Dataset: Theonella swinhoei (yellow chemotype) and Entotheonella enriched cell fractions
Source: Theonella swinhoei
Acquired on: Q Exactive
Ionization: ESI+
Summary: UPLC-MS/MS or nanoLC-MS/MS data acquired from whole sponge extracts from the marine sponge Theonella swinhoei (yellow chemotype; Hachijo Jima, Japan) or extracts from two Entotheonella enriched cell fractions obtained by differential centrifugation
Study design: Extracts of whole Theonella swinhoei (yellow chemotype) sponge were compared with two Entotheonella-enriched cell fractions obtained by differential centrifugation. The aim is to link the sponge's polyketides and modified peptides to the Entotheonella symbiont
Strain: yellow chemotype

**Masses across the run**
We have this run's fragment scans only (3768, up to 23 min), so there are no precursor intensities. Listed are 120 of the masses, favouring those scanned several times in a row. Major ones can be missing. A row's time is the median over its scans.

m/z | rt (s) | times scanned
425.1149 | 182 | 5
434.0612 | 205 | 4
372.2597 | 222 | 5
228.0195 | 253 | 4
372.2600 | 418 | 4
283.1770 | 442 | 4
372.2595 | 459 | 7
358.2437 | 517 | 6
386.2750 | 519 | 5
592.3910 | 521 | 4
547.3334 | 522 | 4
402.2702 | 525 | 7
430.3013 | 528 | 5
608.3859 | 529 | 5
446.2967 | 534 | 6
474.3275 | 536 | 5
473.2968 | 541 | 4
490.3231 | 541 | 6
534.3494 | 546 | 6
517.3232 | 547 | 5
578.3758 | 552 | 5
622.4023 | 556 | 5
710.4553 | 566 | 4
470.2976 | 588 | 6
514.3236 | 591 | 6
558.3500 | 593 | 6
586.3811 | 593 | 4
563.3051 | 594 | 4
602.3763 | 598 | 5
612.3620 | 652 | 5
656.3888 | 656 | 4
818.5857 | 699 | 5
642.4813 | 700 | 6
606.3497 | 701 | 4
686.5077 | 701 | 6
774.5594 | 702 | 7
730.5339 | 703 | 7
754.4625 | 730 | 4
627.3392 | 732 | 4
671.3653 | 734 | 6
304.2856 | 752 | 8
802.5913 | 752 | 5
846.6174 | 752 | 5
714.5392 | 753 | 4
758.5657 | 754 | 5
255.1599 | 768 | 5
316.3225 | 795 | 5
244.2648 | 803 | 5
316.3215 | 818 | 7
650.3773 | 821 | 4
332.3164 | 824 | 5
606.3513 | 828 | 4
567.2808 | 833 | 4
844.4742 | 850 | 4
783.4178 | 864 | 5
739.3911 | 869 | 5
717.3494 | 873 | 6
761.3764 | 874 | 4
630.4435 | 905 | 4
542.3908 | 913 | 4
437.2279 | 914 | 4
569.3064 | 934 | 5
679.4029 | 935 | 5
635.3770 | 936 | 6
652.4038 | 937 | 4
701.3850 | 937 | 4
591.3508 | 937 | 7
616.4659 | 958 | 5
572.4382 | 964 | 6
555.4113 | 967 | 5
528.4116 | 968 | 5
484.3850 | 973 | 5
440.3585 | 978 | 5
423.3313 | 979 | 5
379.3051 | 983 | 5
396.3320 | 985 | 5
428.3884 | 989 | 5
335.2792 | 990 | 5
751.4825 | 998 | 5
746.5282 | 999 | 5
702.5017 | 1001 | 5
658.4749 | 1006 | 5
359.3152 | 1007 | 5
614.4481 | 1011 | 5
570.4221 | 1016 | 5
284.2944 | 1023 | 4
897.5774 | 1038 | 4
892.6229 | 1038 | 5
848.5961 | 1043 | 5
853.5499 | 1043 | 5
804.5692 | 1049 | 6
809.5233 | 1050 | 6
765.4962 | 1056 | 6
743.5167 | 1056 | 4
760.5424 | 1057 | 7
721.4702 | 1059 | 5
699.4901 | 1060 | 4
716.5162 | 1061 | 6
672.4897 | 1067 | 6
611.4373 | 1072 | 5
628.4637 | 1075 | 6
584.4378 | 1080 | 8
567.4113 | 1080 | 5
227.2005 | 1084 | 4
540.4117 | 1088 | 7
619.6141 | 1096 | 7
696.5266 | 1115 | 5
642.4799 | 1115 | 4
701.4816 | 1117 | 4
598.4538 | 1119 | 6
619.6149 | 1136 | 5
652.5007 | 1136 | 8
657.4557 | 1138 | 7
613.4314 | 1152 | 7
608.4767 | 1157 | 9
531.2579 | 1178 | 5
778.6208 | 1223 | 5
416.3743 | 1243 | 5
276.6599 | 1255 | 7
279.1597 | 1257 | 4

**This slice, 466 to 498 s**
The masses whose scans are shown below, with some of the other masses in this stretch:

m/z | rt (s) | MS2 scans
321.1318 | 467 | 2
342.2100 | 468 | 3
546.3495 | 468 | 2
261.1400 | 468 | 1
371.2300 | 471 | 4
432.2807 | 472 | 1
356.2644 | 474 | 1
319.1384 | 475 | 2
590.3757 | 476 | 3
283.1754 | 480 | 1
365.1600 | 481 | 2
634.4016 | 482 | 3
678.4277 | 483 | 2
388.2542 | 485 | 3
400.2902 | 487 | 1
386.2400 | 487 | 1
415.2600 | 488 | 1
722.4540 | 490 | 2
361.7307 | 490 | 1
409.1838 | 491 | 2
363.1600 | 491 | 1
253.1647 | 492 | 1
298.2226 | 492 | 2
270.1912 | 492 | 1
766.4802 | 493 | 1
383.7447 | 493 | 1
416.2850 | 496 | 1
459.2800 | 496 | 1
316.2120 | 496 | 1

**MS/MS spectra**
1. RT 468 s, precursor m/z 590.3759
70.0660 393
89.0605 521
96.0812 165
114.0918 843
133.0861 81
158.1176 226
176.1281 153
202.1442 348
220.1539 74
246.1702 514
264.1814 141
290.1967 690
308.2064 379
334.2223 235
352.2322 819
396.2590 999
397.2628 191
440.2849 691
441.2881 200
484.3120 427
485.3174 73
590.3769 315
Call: Best ion formula, uncertain: C26H56NO13+.
Peak assignments:
- 590.3769 C26H56NO13+ (precursor)
- 484.3120 C22H46NO10+
- 440.2849 C20H42NO9+
- 396.2590 C18H38NO8+
- 308.2064 C14H30NO6+
- 290.1967 C14H28NO5+
- 264.1814 C12H26NO5+
- 246.1702 C12H24NO4+
- 202.1442 C10H20NO3+
- 176.1281 C8H18NO3+
- 158.1176 C8H16NO2+
- 114.0918 C6H12NO+
- 96.0812 C6H10N+
- 89.0605 C4H9O2+
- 70.0660 C4H8N+
Ranked candidates for C26H55NO13 [M+H]+:
- 15% OCCOCCOCCOCCOCCOCCNCCOCCOCCOCCOCCOCCOCCO
- 9% OCCOCCOCCOCCOCCN(CCOCCOCCOCCO)CCOCCOCCOCCO (in silico)
- 76% something else

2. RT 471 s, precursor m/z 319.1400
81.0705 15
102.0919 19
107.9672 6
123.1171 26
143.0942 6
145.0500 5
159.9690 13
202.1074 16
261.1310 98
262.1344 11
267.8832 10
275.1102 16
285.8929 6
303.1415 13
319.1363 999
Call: Low-mass fragments fit 123.1171 C9H15+, 102.0919 C5H12NO+, 81.0705 C6H9+. No confident formula. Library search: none.

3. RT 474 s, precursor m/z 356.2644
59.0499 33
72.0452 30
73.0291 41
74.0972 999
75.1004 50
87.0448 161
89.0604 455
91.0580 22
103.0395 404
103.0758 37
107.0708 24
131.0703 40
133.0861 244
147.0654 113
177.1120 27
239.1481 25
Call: Best ion formula, uncertain: C16H38NO7+. This spectrum alone may not be enough to confirm it.
Peak assignments:
- 147.0654 C6H11O4+
- 103.0395 C4H7O3+
- 89.0604 C4H9O2+
- 87.0448 C4H7O2+
- 73.0291 C3H5O2+

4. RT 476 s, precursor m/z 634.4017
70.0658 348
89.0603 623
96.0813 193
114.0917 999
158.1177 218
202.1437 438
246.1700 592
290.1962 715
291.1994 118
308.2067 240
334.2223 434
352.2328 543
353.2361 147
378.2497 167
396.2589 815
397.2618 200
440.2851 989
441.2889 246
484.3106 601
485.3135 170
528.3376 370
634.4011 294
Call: Best ion formula, uncertain: C28H60NO14+.
Peak assignments:
- 634.4011 C28H60NO14+ (precursor)
- 528.3376 C24H50NO11+
- 440.2851 C20H42NO9+
- 396.2589 C18H38NO8+
- 352.2328 C16H34NO7+
- 334.2223 C16H32NO6+
- 308.2067 C14H30NO6+
- 290.1962 C14H28NO5+
- 246.1700 C12H24NO4+
- 202.1437 C10H20NO3+
- 158.1177 C8H16NO2+
- 114.0917 C6H12NO+
- 96.0813 C6H10N+
- 89.0603 C4H9O2+
- 70.0658 C4H8N+

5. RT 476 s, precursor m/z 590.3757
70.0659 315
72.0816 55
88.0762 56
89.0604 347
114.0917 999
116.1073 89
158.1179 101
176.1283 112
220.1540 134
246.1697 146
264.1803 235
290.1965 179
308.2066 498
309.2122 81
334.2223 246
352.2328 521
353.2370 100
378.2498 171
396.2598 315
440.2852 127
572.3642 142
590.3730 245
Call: Likely formula C26H55NO13 ([M+H]+, ion C26H56NO13+).
Peak assignments:
- 590.3730 C26H56NO13+ (precursor)
- 572.3642 C26H54NO12+ (loss of H2O)
- 440.2852 C20H42NO9+
- 396.2598 C18H38NO8+
- 352.2328 C16H34NO7+
- 308.2066 C14H30NO6+
- 290.1965 C14H28NO5+
- 264.1803 C12H26NO5+
- 246.1697 C12H24NO4+
- 220.1540 C10H22NO4+
- 176.1283 C8H18NO3+
- 158.1179 C8H16NO2+
- 116.1073 C6H14NO+
- 114.0917 C6H12NO+
- 89.0604 C4H9O2+
- 88.0762 C4H10NO+
- 72.0816 C4H10N+
- 70.0659 C4H8N+

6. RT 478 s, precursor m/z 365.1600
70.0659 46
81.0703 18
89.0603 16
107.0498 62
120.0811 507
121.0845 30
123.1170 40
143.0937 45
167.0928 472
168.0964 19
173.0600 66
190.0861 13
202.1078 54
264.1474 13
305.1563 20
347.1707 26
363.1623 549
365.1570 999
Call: Low-mass fragments fit 123.1170 C9H15+, 120.0811 C8H10N+, 107.0498 C7H7O+, 70.0659 C4H8N+. Commonly read as 120.0811 (phenylalanine immonium), though other structures fit. No confident formula. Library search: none.

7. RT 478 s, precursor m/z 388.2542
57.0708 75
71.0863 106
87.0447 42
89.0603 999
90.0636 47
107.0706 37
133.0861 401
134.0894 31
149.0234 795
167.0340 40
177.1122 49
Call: Likely Octaethylene glycol, OCCOCCOCCOCCOCCOCCOCCOCCO or a close isomer (C16H34O9, [M+NH4]+).
Peak assignments:
- 177.1122 C8H17O4+
- 149.0234 C8H5O3+
- 89.0603 C4H9O2+
- 87.0447 C4H7O2+
- 71.0863 C5H11+
- 57.0708 C4H9+
Ranked candidates for C16H34O9 [M+NH4]+:
- 34% Octaethylene glycol, OCCOCCOCCOCCOCCOCCOCCOCCO
- 66% something else

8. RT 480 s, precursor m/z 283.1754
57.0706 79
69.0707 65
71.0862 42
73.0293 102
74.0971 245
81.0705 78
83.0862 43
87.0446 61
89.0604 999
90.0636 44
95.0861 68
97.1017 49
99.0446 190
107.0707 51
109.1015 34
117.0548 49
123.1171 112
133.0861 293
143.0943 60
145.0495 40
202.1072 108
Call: Likely Hexaethylene glycol, OCCOCCOCCOCCOCCOCCO (C12H26O7, [M+H]+).
Peak assignments:
- 123.1171 C9H15+
- 117.0548 C5H9O3+
- 107.0707 C4H11O3+
- 99.0446 C5H7O2+
- 97.1017 C7H13+
- 95.0861 C7H11+
- 89.0604 C4H9O2+
- 87.0446 C4H7O2+
- 83.0862 C6H11+
- 81.0705 C6H9+
- 73.0293 C3H5O2+
- 71.0862 C5H11+
- 69.0707 C5H9+
- 57.0706 C4H9+
Ranked candidates for C12H26O7 [M+H]+:
- 78% Hexaethylene glycol, OCCOCCOCCOCCOCCOCCO
- 22% something else

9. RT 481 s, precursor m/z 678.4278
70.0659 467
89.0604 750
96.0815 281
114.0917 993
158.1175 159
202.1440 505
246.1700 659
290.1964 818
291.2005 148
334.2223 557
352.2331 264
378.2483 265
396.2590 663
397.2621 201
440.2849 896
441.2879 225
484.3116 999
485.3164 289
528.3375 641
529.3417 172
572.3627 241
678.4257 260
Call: Best ion formula, uncertain: C30H64NO15+.
Peak assignments:
- 678.4257 C30H64NO15+ (precursor)
- 528.3375 C24H50NO11+
- 484.3116 C22H46NO10+
- 440.2849 C20H42NO9+
- 396.2590 C18H38NO8+
- 352.2331 C16H34NO7+
- 334.2223 C16H32NO6+
- 290.1964 C14H28NO5+
- 246.1700 C12H24NO4+
- 202.1440 C10H20NO3+
- 158.1175 C8H16NO2+
- 114.0917 C6H12NO+
- 96.0815 C6H10N+
- 89.0604 C4H9O2+
- 70.0659 C4H8N+
Ranked candidates for C30H63NO15 [M+H]+:
- 9% OCCOCCOCCOCCOCCN(CCOCCOCCOCCOCCO)CCOCCOCCOCCOCCO (in silico)
- 4% OCCOCCOCCOCCOCCOCCOCCNCCOCCOCCOCCOCCOCCOCCOCCO
- 87% something else

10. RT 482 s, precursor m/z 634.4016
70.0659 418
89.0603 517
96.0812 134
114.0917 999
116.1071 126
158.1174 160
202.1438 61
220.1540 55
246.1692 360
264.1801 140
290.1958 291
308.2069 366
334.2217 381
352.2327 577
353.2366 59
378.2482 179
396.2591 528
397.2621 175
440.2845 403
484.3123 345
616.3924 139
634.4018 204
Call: Best ion formula, uncertain: C28H60NO14+.
Peak assignments:
- 634.4018 C28H60NO14+ (precursor)
- 616.3924 C28H58NO13+ (loss of H2O)
- 484.3123 C22H46NO10+
- 396.2591 C18H38NO8+
- 352.2327 C16H34NO7+
- 308.2069 C14H30NO6+
- 290.1958 C14H28NO5+
- 264.1801 C12H26NO5+
- 220.1540 C10H22NO4+
- 202.1438 C10H20NO3+
- 158.1174 C8H16NO2+
- 116.1071 C6H14NO+
- 114.0917 C6H12NO+
- 96.0812 C6H10N+
- 89.0603 C4H9O2+
- 70.0659 C4H8N+

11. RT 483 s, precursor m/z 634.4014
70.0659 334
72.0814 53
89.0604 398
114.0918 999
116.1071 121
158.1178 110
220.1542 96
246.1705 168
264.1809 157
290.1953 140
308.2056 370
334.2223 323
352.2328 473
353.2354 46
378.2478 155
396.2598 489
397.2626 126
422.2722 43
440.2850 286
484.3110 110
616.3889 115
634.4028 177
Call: Best ion formula, uncertain: C28H60NO14+.
Peak assignments:
- 634.4028 C28H60NO14+ (precursor)
- 484.3110 C22H46NO10+
- 440.2850 C20H42NO9+
- 396.2598 C18H38NO8+
- 352.2328 C16H34NO7+
- 334.2223 C16H32NO6+
- 264.1809 C12H26NO5+
- 246.1705 C12H24NO4+
- 220.1542 C10H22NO4+
- 158.1178 C8H16NO2+
- 116.1071 C6H14NO+
- 114.0918 C6H12NO+
- 89.0604 C4H9O2+
- 72.0814 C4H10N+
- 70.0659 C4H8N+
Ranked candidates for C28H59NO14 [M+H]+:
- 6% NCCOCCOCCOCCOCCOCCOCCOCCOCCOCCOCCOCCOCCOCCO
- 6% OCCOCCOCCOCCOCCOCCOCCNCCOCCOCCOCCOCCOCCOCCO
- 5% OCCOCCOCCOCCOCCOCCNCCOCCOCCOCCOCCOCCOCCOCCO
- 83% something else

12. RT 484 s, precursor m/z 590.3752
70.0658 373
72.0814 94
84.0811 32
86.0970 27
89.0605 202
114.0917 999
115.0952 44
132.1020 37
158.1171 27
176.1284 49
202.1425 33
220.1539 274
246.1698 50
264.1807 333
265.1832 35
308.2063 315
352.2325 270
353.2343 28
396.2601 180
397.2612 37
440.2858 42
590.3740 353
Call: Best ion formula, uncertain: C26H56NO13+.
Peak assignments:
- 590.3740 C26H56NO13+ (precursor)
- 440.2858 C20H42NO9+
- 396.2601 C18H38NO8+
- 352.2325 C16H34NO7+
- 308.2063 C14H30NO6+
- 264.1807 C12H26NO5+
- 246.1698 C12H24NO4+
- 176.1284 C8H18NO3+
- 114.0917 C6H12NO+
- 89.0605 C4H9O2+
- 72.0814 C4H10N+
- 70.0658 C4H8N+
Ranked candidates for C26H55NO13 [M+H]+:
- 6% OCCOCCOCCOCCOCCOCCNCCOCCOCCOCCOCCOCCOCCO
- 5% NCCOCCOCCOCCOCCOCCOCCOCCOCCOCCOCCOCCOCCO
- 89% something else

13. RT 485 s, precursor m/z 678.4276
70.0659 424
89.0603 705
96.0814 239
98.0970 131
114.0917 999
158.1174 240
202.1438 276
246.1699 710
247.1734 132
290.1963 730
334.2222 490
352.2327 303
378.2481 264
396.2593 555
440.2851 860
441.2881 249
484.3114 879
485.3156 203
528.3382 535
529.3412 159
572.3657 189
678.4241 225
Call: Best ion formula, uncertain: C30H64NO15+.
Peak assignments:
- 678.4241 C30H64NO15+ (precursor)
- 572.3657 C26H54NO12+
- 528.3382 C24H50NO11+
- 484.3114 C22H46NO10+
- 440.2851 C20H42NO9+
- 396.2593 C18H38NO8+
- 352.2327 C16H34NO7+
- 334.2222 C16H32NO6+
- 290.1963 C14H28NO5+
- 246.1699 C12H24NO4+
- 202.1438 C10H20NO3+
- 158.1174 C8H16NO2+
- 114.0917 C6H12NO+
- 98.0970 C6H12N+
- 96.0814 C6H10N+
- 89.0603 C4H9O2+
- 70.0659 C4H8N+
Ranked candidates for C30H63NO15 [M+H]+:
- 9% OCCOCCOCCOCCOCCN(CCOCCOCCOCCOCCO)CCOCCOCCOCCOCCO (in silico)
- 4% OCCOCCOCCOCCOCCOCCOCCNCCOCCOCCOCCOCCOCCOCCOCCO
- 87% something else

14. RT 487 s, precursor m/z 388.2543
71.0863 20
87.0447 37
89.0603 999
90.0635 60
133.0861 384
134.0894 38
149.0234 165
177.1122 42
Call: Tentatively Octaethylene glycol, OCCOCCOCCOCCOCCOCCOCCOCCO (C16H34O9, [M+NH4]+). Likely class: Organooxygen compounds.
Peak assignments:
- 177.1122 C8H17O4+
- 149.0234 C8H5O3+
- 89.0603 C4H9O2+
Ranked candidates for C16H34O9 [M+NH4]+:
- 54% Octaethylene glycol, OCCOCCOCCOCCOCCOCCOCCOCCO
- 46% something else

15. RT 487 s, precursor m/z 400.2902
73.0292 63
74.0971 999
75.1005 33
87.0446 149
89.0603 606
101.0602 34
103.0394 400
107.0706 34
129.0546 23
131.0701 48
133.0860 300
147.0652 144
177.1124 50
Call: Best ion formula, uncertain: C18H42NO8+.
Peak assignments:
- 177.1124 C8H17O4+
- 147.0652 C6H11O4+
- 131.0701 C6H11O3+
- 103.0394 C4H7O3+
- 89.0603 C4H9O2+
- 87.0446 C4H7O2+
- 73.0292 C3H5O2+

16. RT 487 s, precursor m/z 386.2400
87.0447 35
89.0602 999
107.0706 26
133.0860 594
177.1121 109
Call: Likely formula C16H32O9 ([M+NH4]+, ion C16H36NO9+).
Peak assignments:
- 177.1121 C8H17O4+
- 89.0602 C4H9O2+

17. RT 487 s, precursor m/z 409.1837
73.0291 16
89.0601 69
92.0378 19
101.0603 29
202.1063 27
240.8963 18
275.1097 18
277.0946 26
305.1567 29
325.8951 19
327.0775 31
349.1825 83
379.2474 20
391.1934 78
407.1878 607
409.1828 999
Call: The ion is C16H34KO9+. This ion alone may not settle the call.

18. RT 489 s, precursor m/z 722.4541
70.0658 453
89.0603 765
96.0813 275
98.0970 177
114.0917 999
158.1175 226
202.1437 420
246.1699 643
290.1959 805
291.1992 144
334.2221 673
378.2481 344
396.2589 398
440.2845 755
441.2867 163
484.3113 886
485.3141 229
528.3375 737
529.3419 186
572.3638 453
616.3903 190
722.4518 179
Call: Best ion formula, uncertain: C32H68NO16+.
Peak assignments:
- 722.4518 C32H68NO16+ (precursor)
- 616.3903 C28H58NO13+
- 572.3638 C26H54NO12+
- 528.3375 C24H50NO11+
- 484.3113 C22H46NO10+
- 396.2589 C18H38NO8+
- 378.2481 C18H36NO7+
- 334.2221 C16H32NO6+
- 290.1959 C14H28NO5+
- 246.1699 C12H24NO4+
- 202.1437 C10H20NO3+
- 158.1175 C8H16NO2+
- 114.0917 C6H12NO+
- 98.0970 C6H12N+
- 96.0813 C6H10N+
- 89.0603 C4H9O2+
- 70.0658 C4H8N+
Ranked candidates for C32H67NO16 [M+H]+:
- 11% OCCOCCOCCOCCOCCOCCOCCOCCNCCOCCOCCOCCOCCOCCOCCOCCO
- 3% OCCOCCOCCOCCOCCOCCN(CCOCCOCCOCCOCCO)CCOCCOCCOCCOCCO (in silico)
- 86% something else

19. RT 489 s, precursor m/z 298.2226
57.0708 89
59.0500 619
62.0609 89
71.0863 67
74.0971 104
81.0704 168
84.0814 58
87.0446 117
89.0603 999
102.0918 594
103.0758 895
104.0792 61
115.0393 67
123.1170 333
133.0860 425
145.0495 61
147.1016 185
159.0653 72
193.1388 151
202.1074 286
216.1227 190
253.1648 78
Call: The ion is C13H32NO6+. This scan alone may not settle the call.
Peak assignments:
- 253.1648 C11H25O6+ (loss of C2H7N)
- 159.0653 C7H11O4+
- 147.1016 C7H15O3+
- 145.0495 C6H9O4+
- 123.1170 C9H15+
- 115.0393 C5H7O3+
- 103.0758 C5H11O2+
- 89.0603 C4H9O2+
- 87.0446 C4H7O2+
- 81.0704 C6H9+
- 71.0863 C5H11+
- 59.0500 C3H7O+
- 57.0708 C4H9+

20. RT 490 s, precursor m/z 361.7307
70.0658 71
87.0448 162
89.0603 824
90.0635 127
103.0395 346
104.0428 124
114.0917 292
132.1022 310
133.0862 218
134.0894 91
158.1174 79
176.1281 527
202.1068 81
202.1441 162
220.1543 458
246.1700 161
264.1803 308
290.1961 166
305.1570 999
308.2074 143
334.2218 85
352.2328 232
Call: Low-mass fragments fit 103.0395 C4H7O3+, 89.0603 C4H9O2+, 87.0448 C4H7O2+, 70.0658 C4H8N+. Commonly read as 89.0603 (polyethylene glycol unit), though other structures fit. No confident formula. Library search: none.

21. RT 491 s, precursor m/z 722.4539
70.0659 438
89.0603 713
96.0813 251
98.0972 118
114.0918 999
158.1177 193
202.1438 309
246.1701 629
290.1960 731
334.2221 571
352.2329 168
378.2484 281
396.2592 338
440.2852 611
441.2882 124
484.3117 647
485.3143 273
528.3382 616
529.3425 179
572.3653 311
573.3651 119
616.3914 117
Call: Best ion formula, uncertain: C32H68NO16+.
Peak assignments:
- 616.3914 C28H58NO13+
- 573.3651 C30H53O10+
- 572.3653 C26H54NO12+
- 528.3382 C24H50NO11+
- 484.3117 C22H46NO10+
- 440.2852 C20H42NO9+
- 396.2592 C18H38NO8+
- 378.2484 C18H36NO7+
- 352.2329 C16H34NO7+
- 334.2221 C16H32NO6+
- 290.1960 C14H28NO5+
- 246.1701 C12H24NO4+
- 202.1438 C10H20NO3+
- 158.1177 C8H16NO2+
- 114.0918 C6H12NO+
- 98.0972 C6H12N+
- 96.0813 C6H10N+
- 89.0603 C4H9O2+
- 70.0659 C4H8N+
Ranked candidates for C32H67NO16 [M+H]+:
- 11% OCCOCCOCCOCCOCCOCCOCCOCCNCCOCCOCCOCCOCCOCCOCCOCCO
- 3% OCCOCCOCCOCCOCCOCCN(CCOCCOCCOCCOCCO)CCOCCOCCOCCOCCO (in silico)
- 86% something else

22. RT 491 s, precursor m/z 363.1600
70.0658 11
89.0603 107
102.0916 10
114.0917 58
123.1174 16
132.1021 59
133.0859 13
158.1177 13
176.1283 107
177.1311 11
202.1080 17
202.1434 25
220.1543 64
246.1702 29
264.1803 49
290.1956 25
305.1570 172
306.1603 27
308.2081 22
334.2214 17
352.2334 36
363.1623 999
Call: Low-mass fragments fit 123.1174 C9H15+, 114.0917 C6H12NO+, 89.0603 C4H9O2+, 70.0658 C4H8N+. Commonly read as 89.0603 (polyethylene glycol unit), though other structures fit. No confident formula. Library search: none.

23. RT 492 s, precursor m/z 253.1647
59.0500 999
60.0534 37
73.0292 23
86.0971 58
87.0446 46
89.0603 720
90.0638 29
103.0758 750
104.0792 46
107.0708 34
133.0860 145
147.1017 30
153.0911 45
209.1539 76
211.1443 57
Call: Tentative: 2,5,8,11,14-Pentaoxahexadecan-16-ol (C11H24O6, [M+H]+), COCCOCCOCCOCCOCCO, or a close isomer.
Peak assignments:
- 147.1017 C7H15O3+
- 103.0758 C5H11O2+
- 89.0603 C4H9O2+
- 87.0446 C4H7O2+
- 59.0500 C3H7O+

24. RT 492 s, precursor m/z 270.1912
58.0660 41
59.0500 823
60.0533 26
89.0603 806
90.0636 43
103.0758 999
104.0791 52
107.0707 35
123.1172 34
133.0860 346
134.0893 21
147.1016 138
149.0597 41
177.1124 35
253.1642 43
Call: Appears at about the same time as scan 23, and the two masses fit one molecule, C11H24O6, as [M+H]+ there and [M+NH4]+ here. Likely 2,5,8,11,14-Pentaoxahexadecan-16-ol, COCCOCCOCCOCCOCCO (C11H24O6, [M+NH4]+).
Peak assignments:
- 253.1642 C11H25O6+ (loss of NH3)
- 147.1016 C7H15O3+
- 103.0758 C5H11O2+
- 89.0603 C4H9O2+
- 59.0500 C3H7O+
Ranked candidates for C11H24O6 [M+NH4]+:
- 89% 2,5,8,11,14-Pentaoxahexadecan-16-ol, COCCOCCOCCOCCOCCO
- 11% something else

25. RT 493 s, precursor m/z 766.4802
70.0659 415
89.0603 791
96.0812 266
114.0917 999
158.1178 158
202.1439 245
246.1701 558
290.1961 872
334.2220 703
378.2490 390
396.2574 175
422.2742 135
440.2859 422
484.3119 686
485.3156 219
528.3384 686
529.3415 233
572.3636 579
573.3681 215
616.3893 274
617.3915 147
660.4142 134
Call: Low-mass fragments fit 96.0812 C6H10N+, 89.0603 C4H9O2+, 70.0659 C4H8N+. Commonly read as 89.0603 (polyethylene glycol unit), 70.0659 (proline immonium), though other structures fit. No confident formula. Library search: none.

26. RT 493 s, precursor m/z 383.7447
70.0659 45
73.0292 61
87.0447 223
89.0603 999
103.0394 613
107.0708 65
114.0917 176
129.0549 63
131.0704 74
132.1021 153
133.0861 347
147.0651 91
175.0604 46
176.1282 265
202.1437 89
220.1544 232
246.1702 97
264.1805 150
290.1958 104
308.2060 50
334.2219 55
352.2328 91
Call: Low-mass fragments fit 107.0708 C4H11O3+, 103.0394 C4H7O3+, 89.0603 C4H9O2+, 87.0447 C4H7O2+, 73.0292 C3H5O2+. Commonly read as 89.0603 (polyethylene glycol unit), though other structures fit. No confident formula. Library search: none.

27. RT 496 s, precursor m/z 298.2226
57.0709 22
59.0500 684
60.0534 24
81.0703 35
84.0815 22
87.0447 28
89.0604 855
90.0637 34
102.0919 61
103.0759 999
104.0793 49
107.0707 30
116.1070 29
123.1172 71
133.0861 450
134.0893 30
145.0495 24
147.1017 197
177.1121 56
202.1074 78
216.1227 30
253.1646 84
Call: Likely formula C13H28O6 ([M+NH4]+, ion C13H32NO6+).
Peak assignments:
- 253.1646 C11H25O6+ (loss of C2H7N)
- 147.1017 C7H15O3+
- 123.1172 C9H15+
- 103.0759 C5H11O2+
- 89.0604 C4H9O2+
- 59.0500 C3H7O+
Ranked candidates for C13H28O6 [M+NH4]+:
- 9% COCCOCCCOCCOCCOCCOC (in silico)
- 3% OCCCOCCCOCCCOCCOCCO (in silico)
- 88% something else

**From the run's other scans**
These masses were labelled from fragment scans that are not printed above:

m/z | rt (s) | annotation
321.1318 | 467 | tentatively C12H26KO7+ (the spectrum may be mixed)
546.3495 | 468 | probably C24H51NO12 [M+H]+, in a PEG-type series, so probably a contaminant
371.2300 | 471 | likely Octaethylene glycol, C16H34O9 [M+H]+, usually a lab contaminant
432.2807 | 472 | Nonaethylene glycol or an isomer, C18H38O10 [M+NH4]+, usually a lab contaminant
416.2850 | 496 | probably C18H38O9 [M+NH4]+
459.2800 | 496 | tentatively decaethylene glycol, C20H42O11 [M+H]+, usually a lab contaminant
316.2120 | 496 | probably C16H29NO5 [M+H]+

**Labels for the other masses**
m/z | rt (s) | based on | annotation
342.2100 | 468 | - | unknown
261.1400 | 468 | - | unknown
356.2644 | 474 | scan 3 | tentatively C16H38NO7+
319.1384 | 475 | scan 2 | unknown
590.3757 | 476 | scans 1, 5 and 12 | probably C26H55NO13 [M+H]+, in a PEG-type series, so probably a contaminant
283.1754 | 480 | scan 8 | likely Hexaethylene glycol, C12H26O7 [M+H]+, usually a lab contaminant
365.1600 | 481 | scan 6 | unknown
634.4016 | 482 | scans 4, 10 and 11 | tentatively C28H60NO14+, in a PEG-type series, so probably a contaminant
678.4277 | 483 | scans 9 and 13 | tentatively C30H64NO15+, in a PEG-type series, so probably a contaminant
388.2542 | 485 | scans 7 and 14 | likely Octaethylene glycol or an isomer, C16H34O9 [M+NH4]+, usually a lab contaminant
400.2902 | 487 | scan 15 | tentatively C18H42NO8+
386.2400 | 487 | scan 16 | probably C16H32O9 [M+NH4]+
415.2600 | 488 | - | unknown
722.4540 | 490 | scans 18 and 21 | tentatively C32H68NO16+, in a PEG-type series, so probably a contaminant
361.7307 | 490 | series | likely a PEG-type polymer or detergent, one of a series with steps of C2H4O
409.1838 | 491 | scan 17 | probably C16H34KO9+
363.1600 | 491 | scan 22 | unknown
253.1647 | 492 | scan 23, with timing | probably [M+H]+ of the molecule that gives 270.1912 (likely 2,5,8,11,14-Pentaoxahexadecan-16-ol), usually a lab contaminant
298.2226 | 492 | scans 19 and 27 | probably C13H28O6 [M+NH4]+, in a PEG-type series, so probably a contaminant
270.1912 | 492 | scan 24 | likely 2,5,8,11,14-Pentaoxahexadecan-16-ol, C11H24O6 [M+NH4]+, usually a lab contaminant
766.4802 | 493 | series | likely a PEG-type polymer or detergent, one of a series with steps of C2H4O
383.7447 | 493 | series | likely a PEG-type polymer or detergent, one of a series with steps of C2H4O

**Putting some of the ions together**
- At 492 s, 2 masses probably come from one molecule, likely 2,5,8,11,14-Pentaoxahexadecan-16-ol (C11H24O6), usually a lab contaminant: 270.1912 [M+NH4]+ and 253.1647 [M+H]+.